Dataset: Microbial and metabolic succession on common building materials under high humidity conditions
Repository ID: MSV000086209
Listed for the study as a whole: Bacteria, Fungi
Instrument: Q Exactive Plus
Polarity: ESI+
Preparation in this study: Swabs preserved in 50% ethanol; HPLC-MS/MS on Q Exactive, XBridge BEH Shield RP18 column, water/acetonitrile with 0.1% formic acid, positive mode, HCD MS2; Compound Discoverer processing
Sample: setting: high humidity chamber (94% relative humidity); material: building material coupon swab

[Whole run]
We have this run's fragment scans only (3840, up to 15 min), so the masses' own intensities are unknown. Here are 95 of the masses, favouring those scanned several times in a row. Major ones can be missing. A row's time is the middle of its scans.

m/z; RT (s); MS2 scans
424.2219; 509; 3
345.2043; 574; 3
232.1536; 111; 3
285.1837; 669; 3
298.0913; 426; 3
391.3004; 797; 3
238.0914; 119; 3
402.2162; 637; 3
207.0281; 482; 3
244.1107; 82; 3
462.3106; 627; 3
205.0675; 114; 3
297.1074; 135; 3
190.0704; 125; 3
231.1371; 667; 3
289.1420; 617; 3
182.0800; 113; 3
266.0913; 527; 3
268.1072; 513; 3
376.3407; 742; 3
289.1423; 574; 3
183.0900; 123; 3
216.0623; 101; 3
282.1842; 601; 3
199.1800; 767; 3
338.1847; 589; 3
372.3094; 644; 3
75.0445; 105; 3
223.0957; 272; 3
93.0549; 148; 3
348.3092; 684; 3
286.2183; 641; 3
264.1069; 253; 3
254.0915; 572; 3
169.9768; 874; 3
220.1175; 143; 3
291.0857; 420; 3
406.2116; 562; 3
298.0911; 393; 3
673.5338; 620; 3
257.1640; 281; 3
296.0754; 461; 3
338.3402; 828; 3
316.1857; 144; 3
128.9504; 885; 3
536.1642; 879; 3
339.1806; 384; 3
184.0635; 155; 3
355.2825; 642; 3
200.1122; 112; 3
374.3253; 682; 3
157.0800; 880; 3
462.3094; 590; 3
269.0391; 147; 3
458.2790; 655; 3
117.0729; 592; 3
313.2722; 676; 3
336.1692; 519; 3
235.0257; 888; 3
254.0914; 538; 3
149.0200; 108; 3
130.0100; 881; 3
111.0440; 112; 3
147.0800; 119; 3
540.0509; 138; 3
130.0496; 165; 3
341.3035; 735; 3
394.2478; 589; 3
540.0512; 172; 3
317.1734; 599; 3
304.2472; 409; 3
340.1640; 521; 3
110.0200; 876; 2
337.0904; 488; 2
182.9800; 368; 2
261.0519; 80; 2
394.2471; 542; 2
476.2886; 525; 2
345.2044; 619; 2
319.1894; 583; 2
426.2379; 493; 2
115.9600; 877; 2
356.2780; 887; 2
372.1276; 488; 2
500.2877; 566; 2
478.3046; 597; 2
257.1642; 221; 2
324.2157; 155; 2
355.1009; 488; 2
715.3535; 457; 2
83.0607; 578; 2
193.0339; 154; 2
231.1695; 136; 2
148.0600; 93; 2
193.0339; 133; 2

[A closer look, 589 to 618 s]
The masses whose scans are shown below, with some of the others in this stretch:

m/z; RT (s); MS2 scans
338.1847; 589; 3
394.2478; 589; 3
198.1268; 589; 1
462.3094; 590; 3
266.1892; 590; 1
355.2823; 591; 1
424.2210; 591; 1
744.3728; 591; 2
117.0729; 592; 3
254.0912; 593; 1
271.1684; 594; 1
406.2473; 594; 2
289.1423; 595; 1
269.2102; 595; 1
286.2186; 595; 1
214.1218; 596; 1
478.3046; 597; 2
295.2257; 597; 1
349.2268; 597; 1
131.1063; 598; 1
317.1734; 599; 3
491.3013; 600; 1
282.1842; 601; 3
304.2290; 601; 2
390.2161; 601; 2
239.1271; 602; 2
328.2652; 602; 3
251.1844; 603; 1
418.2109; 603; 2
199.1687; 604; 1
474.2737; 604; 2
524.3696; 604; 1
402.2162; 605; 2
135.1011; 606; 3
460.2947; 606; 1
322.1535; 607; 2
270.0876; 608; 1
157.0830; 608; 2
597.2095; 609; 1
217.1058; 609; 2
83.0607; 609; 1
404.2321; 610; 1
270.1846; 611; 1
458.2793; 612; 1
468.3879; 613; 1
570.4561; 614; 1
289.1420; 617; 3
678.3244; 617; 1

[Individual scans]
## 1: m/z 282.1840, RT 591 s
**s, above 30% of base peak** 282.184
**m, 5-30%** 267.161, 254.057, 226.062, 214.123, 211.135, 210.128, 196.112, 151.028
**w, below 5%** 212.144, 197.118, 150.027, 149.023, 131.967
Ion C19H24NO+, likely [M+H]+ of C19H23NO; structure open.
Annotated peaks: 196.112 = C14H14N+ (C5H10O lost); 210.128 = C15H16N+ (C4H8O lost); 211.135 = C15H17N+•; 212.144 = C15H18N+ (C4H6O lost); 214.123 = C14H16NO+ (C5H8 lost); 267.161 = C18H21NO+•; 282.184 = C19H24NO+ (precursor)

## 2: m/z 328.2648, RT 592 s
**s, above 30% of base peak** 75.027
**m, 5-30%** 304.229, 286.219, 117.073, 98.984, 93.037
Precursor loses C3H6 to 286.219. Tentative formulas, best first: C19H38NOS+ 0.29. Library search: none.

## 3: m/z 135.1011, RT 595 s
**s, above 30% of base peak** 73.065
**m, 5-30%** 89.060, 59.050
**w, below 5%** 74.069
[M+H]+ of C6H14O3, probably 2-(2-Ethoxyethoxy)ethanol, CCOCCOCCO. Likely class: Organooxygen compounds.
Annotated peaks: 59.050 = C3H7O+ (C3H8O2 lost); 73.065 = C4H9O+ (*CCOCC); 89.060 = C4H9O2+ (C2H6O lost)
Structure candidates for C6H14O3 [M+H]+, most likely first: 2-(2-Ethoxyethoxy)ethanol, CCOCCOCCO: 80%; other: 20%

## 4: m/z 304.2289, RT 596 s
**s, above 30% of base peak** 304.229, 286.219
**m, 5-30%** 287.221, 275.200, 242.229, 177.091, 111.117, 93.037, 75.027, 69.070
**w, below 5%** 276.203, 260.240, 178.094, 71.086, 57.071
Precursor loses H2O to 286.219. Fragments with one fitting formula: 111.117 C8H15+, 69.070 C5H9+, 57.071 C4H9+. Tentative formulas, best first: C16H34NO2S+ 0.31. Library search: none.

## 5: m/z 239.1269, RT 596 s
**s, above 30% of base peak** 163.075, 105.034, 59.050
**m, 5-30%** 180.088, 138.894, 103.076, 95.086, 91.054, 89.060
Ion C13H19O4+, likely [M+H]+ of C13H18O4; structure open.
Annotated peaks: 59.050 = C3H7O+; 89.060 = C4H9O2+; 91.054 = C7H7+; 95.086 = C7H11+; 103.076 = C5H11O2+; 105.034 = C7H5O+; 163.075 = C10H11O2+ (C3H8O2 lost)
Structure candidates for C13H18O4 [M+H]+, most likely first: 2-[2-(2-methoxyethoxy)ethoxy]-1-phenylethanone, COCCOCCOCC(=O)c1ccccc1: 14%; 1-(2-hydroxypropoxy)propan-2-yl benzoate, CC(O)COCC(C)OC(=O)c1ccccc1: 9%; other: 77%

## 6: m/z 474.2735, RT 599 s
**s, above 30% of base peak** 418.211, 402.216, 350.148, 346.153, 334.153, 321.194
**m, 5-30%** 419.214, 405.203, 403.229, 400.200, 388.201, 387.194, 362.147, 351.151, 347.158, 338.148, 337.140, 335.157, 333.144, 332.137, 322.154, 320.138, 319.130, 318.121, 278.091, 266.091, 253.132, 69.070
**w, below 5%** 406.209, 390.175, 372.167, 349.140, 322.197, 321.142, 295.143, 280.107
Ion formula C29H36N3O3+; adduct and structure open. Another ion of the same compound would help confirm this.

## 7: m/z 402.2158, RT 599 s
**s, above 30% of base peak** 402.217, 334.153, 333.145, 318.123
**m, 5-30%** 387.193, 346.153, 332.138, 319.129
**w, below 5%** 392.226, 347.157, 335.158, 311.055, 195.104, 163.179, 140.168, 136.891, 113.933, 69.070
Ion formula C25H28N3O2+; adduct and structure open. This scan alone may not settle the call.

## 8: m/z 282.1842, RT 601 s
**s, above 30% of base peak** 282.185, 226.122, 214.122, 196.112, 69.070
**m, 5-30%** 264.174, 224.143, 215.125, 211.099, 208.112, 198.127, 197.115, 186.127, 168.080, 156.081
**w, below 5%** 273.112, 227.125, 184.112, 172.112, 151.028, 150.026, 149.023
Ion formula C19H24NO+; adduct and structure open.
Annotated peaks: 69.070 = C5H9+; 156.081 = C11H10N+; 168.080 = C12H10N+; 184.112 = C13H14N+ (C6H10O lost); 186.127 = C13H16N+ (C6H8O lost); 196.112 = C14H14N+ (C5H10O lost); 198.127 = C14H16N+ (C5H8O lost); 208.112 = C15H14N+ (C4H10O lost); 214.122 = C14H16NO+ (C5H8 lost); 224.143 = C16H18N+ (C3H6O lost); 226.122 = C15H16NO+ (C4H8 lost); 264.174 = C19H22N+ (H2O lost); 282.185 = C19H24NO+ (precursor)

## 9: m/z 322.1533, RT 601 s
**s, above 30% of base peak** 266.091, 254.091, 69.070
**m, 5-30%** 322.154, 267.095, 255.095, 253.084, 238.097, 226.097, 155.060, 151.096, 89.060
Ion formula C19H20N3O2+; adduct and structure open. Likely class: Indoles and derivatives.
Annotated peaks: 69.070 = C5H9+; 155.060 = C10H7N2+; 226.097 = C13H12N3O+ (C6H8O lost); 238.097 = C14H12N3O+ (C5H8O lost); 253.084 = C14H11N3O2+•; 254.091 = C14H12N3O2+ (C5H8 lost); 266.091 = C15H12N3O2+ (C4H8 lost); 322.154 = C19H20N3O2+ (precursor)

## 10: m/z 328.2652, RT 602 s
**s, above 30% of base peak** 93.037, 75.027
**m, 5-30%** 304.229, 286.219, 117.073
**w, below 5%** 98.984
Precursor loses C3H6 to 286.219. Tentative formulas, best first: C19H38NOS+ 0.34. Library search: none.

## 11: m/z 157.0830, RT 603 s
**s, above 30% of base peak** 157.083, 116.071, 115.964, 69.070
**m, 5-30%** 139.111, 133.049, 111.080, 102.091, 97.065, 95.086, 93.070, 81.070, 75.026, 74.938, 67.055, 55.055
Ion formula C6H14NaO3+; adduct and structure open. Another ion of the same compound would help confirm this. Much of the strong signal is not assigned to this ion.

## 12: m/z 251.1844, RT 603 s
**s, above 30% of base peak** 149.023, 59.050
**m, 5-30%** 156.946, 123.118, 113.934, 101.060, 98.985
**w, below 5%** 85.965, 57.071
Ion formula probably C12H27O5+. The call may need more than this one scan. Much of the strong signal is not assigned to this ion.

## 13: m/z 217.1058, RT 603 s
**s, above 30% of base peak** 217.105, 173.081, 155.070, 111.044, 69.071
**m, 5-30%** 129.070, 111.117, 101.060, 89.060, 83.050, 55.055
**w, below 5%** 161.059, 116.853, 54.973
Tentative formulas, best first: C10H17O5+ 0.75. Top candidate: [M+H]+ of C10H16O5. If C10H17O5+: peaks explained: 173.081 C8H13O4+, 155.070 C8H11O3+, 111.117 C8H15+, 111.044 C6H7O2+, 101.060 C5H9O2+, 89.060 C4H9O2+, 83.050 C5H7O+, 69.071 C5H9+, 55.055 C4H7+. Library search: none.

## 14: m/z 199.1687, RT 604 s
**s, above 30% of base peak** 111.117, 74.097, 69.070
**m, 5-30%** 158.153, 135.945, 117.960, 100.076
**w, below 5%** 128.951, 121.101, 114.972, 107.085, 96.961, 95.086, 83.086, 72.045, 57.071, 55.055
Ion C12H23O2+, likely [M+H]+ of C12H22O2; structure open.
Annotated peaks: 55.055 = C4H7+; 69.070 = C5H9+; 83.086 = C6H11+; 111.117 = C8H15+ (C4H8O2 lost); 121.101 = C9H13+

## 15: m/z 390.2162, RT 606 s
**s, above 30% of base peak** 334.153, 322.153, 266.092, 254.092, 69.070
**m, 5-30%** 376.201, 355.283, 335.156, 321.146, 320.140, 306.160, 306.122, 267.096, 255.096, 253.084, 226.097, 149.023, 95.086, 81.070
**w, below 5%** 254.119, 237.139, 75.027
Ion C24H28N3O2+, likely [M+H]+ of C24H27N3O2; structure open. Likely class: Indoles and derivatives.
Annotated peaks: 69.070 = C5H9+; 81.070 = C6H9+; 95.086 = C7H11+; 226.097 = C13H12N3O+; 253.084 = C14H11N3O2+•; 254.092 = C14H12N3O2+; 266.092 = C15H12N3O2+; 306.160 = C19H20N3O+ (C5H8O lost); 320.140 = C19H18N3O2+ (C5H10 lost); 321.146 = C19H19N3O2+•; 322.153 = C19H20N3O2+ (C5H8 lost); 376.201 = C23H26N3O2+ (CH2 lost)
Structure candidates for C24H27N3O2 [M+H]+, most likely first: C=CC(C)(C)c1[nH]c2c(CC=C(C)C)cccc2c1C=c1nc(O)c(=C)[nH]c1=O: 12%; C=CC(C)(C)c1[nH]c2cc(CC=C(C)C)ccc2c1C=c1nc(O)c(=C)nc1O: 10%; C=CC(C)(C)c1[nH]c2ccc(CC=C(C)C)cc2c1C=c1nc(O)c(=C)[nH]c1=O: 7%; other: 71%

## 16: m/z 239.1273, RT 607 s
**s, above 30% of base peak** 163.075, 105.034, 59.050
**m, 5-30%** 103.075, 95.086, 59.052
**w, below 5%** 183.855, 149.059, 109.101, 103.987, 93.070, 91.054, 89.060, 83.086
Ion C13H19O4+, likely [M+H]+ of C13H18O4; structure open.
Annotated peaks: 59.050 = C3H7O+; 91.054 = C7H7+; 95.086 = C7H11+; 103.075 = C5H11O2+; 105.034 = C7H5O+; 109.101 = C8H13+; 149.059 = C9H9O2+ (C4H10O2 lost); 163.075 = C10H11O2+ (C3H8O2 lost)
Structure candidates for C13H18O4 [M+H]+, most likely first: 2-[2-(2-methoxyethoxy)ethoxy]-1-phenylethanone, COCCOCCOCC(=O)c1ccccc1: 14%; 1-(2-hydroxypropoxy)propan-2-yl benzoate, CC(O)COCC(C)OC(=O)c1ccccc1: 9%; other: 77%

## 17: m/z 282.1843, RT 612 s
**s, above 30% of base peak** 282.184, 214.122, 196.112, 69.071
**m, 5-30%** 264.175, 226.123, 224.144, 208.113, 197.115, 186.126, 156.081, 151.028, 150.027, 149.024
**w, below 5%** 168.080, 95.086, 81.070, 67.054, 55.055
Ion C19H24NO+, likely [M+H]+ of C19H23NO; structure open.
Annotated peaks: 69.071 = C5H9+; 81.070 = C6H9+; 95.086 = C7H11+; 156.081 = C11H10N+; 168.080 = C12H10N+; 196.112 = C14H14N+ (C5H10O lost); 208.113 = C15H14N+ (C4H10O lost); 214.122 = C14H16NO+ (C5H8 lost); 224.144 = C16H18N+ (C3H6O lost); 226.123 = C15H16NO+ (C4H8 lost); 264.175 = C19H22N+ (H2O lost); 282.184 = C19H24NO+ (precursor)
Structure candidates for C19H23NO [M+H]+, most likely first: C=CC(C)(C)c1[nH]c2cc(CC=C(C)C)ccc2c1C=O: 24%; C=CC(C)(C)c1[nH]c2ccc(CC=C(C)C)cc2c1C=O: 22%; CC(C)=CCC(C)(C=C(C)C=O)c1ccc(C)c(C#N)c1: 4%; other: 50%

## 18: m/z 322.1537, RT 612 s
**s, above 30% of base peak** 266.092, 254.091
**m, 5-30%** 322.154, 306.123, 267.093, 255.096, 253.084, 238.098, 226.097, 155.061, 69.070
Ion formula C19H20N3O2+; adduct and structure open. Likely class: Indoles and derivatives.
Annotated peaks: 69.070 = C5H9+; 155.061 = C10H7N2+; 226.097 = C13H12N3O+ (C6H8O lost); 238.098 = C14H12N3O+ (C5H8O lost); 253.084 = C14H11N3O2+•; 254.091 = C14H12N3O2+ (C5H8 lost); 266.092 = C15H12N3O2+ (C4H8 lost); 306.123 = C18H16N3O2+ (CH4 lost); 322.154 = C19H20N3O2+ (precursor)

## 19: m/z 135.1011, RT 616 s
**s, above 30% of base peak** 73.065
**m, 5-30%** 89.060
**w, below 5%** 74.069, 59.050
Ion formula C6H15O3+; adduct and structure open. Likely class: Organooxygen compounds.
Annotated peaks: 59.050 = C3H7O+ (C3H8O2 lost); 73.065 = C4H9O+ (C2H6O2 lost); 89.060 = C4H9O2+ (C2H6O lost)

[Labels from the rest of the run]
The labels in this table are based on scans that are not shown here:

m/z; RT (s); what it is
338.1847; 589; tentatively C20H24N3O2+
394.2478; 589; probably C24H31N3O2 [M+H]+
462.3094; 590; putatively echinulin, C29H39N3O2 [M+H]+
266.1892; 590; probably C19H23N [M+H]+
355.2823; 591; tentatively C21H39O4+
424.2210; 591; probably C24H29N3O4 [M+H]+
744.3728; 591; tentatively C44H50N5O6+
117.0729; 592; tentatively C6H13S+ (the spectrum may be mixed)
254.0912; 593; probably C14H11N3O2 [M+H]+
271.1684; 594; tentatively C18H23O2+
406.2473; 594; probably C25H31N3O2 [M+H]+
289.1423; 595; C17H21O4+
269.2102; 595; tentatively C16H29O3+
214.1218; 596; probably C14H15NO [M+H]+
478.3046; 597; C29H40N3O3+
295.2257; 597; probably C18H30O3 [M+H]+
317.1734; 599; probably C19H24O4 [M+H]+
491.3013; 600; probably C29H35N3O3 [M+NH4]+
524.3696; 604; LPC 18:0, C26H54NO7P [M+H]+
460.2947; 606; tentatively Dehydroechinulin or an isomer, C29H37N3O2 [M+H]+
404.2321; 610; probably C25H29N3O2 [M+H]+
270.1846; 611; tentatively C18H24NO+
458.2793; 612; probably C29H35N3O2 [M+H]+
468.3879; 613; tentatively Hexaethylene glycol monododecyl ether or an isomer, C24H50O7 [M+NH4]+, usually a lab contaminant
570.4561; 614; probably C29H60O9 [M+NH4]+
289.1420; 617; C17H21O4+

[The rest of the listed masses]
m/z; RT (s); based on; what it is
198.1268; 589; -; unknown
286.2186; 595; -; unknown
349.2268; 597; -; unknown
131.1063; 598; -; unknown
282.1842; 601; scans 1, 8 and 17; probably C19H23NO [M+H]+
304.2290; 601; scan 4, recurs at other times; unknown (perhaps background, or a peak's tail)
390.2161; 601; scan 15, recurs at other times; probably C24H27N3O2 [M+H]+ (perhaps background, or a peak's tail)
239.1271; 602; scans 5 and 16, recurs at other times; probably C13H18O4 [M+H]+ (perhaps background, or a peak's tail)
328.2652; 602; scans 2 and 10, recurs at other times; unknown (perhaps background, or a peak's tail)
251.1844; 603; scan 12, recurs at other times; tentatively C12H27O5+ (the spectrum may be mixed) (perhaps background, or a peak's tail)
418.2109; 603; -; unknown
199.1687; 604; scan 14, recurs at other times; probably C12H22O2 [M+H]+ (perhaps background, or a peak's tail)
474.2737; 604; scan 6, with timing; probably [M+H]+ of the molecule that gives 491.3013 (C29H35N3O3)
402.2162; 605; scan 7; probably C25H28N3O2+
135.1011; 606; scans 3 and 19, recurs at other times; likely 2-(2-Ethoxyethoxy)ethanol, C6H14O3 [M+H]+, usually a lab contaminant (perhaps background, or a peak's tail)
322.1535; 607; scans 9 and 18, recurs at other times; C19H20N3O2+ (perhaps background, or a peak's tail)
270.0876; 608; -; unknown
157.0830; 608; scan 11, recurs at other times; probably C6H14NaO3+ (the spectrum may be mixed) (perhaps background, or a peak's tail)
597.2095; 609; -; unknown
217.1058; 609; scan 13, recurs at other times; unknown (perhaps background, or a peak's tail)
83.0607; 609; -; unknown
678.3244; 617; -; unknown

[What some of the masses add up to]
- At 600 s, 2 masses probably come from one molecule, C29H35N3O3: 491.3013 [M+NH4]+ and 474.2737 [M+H]+.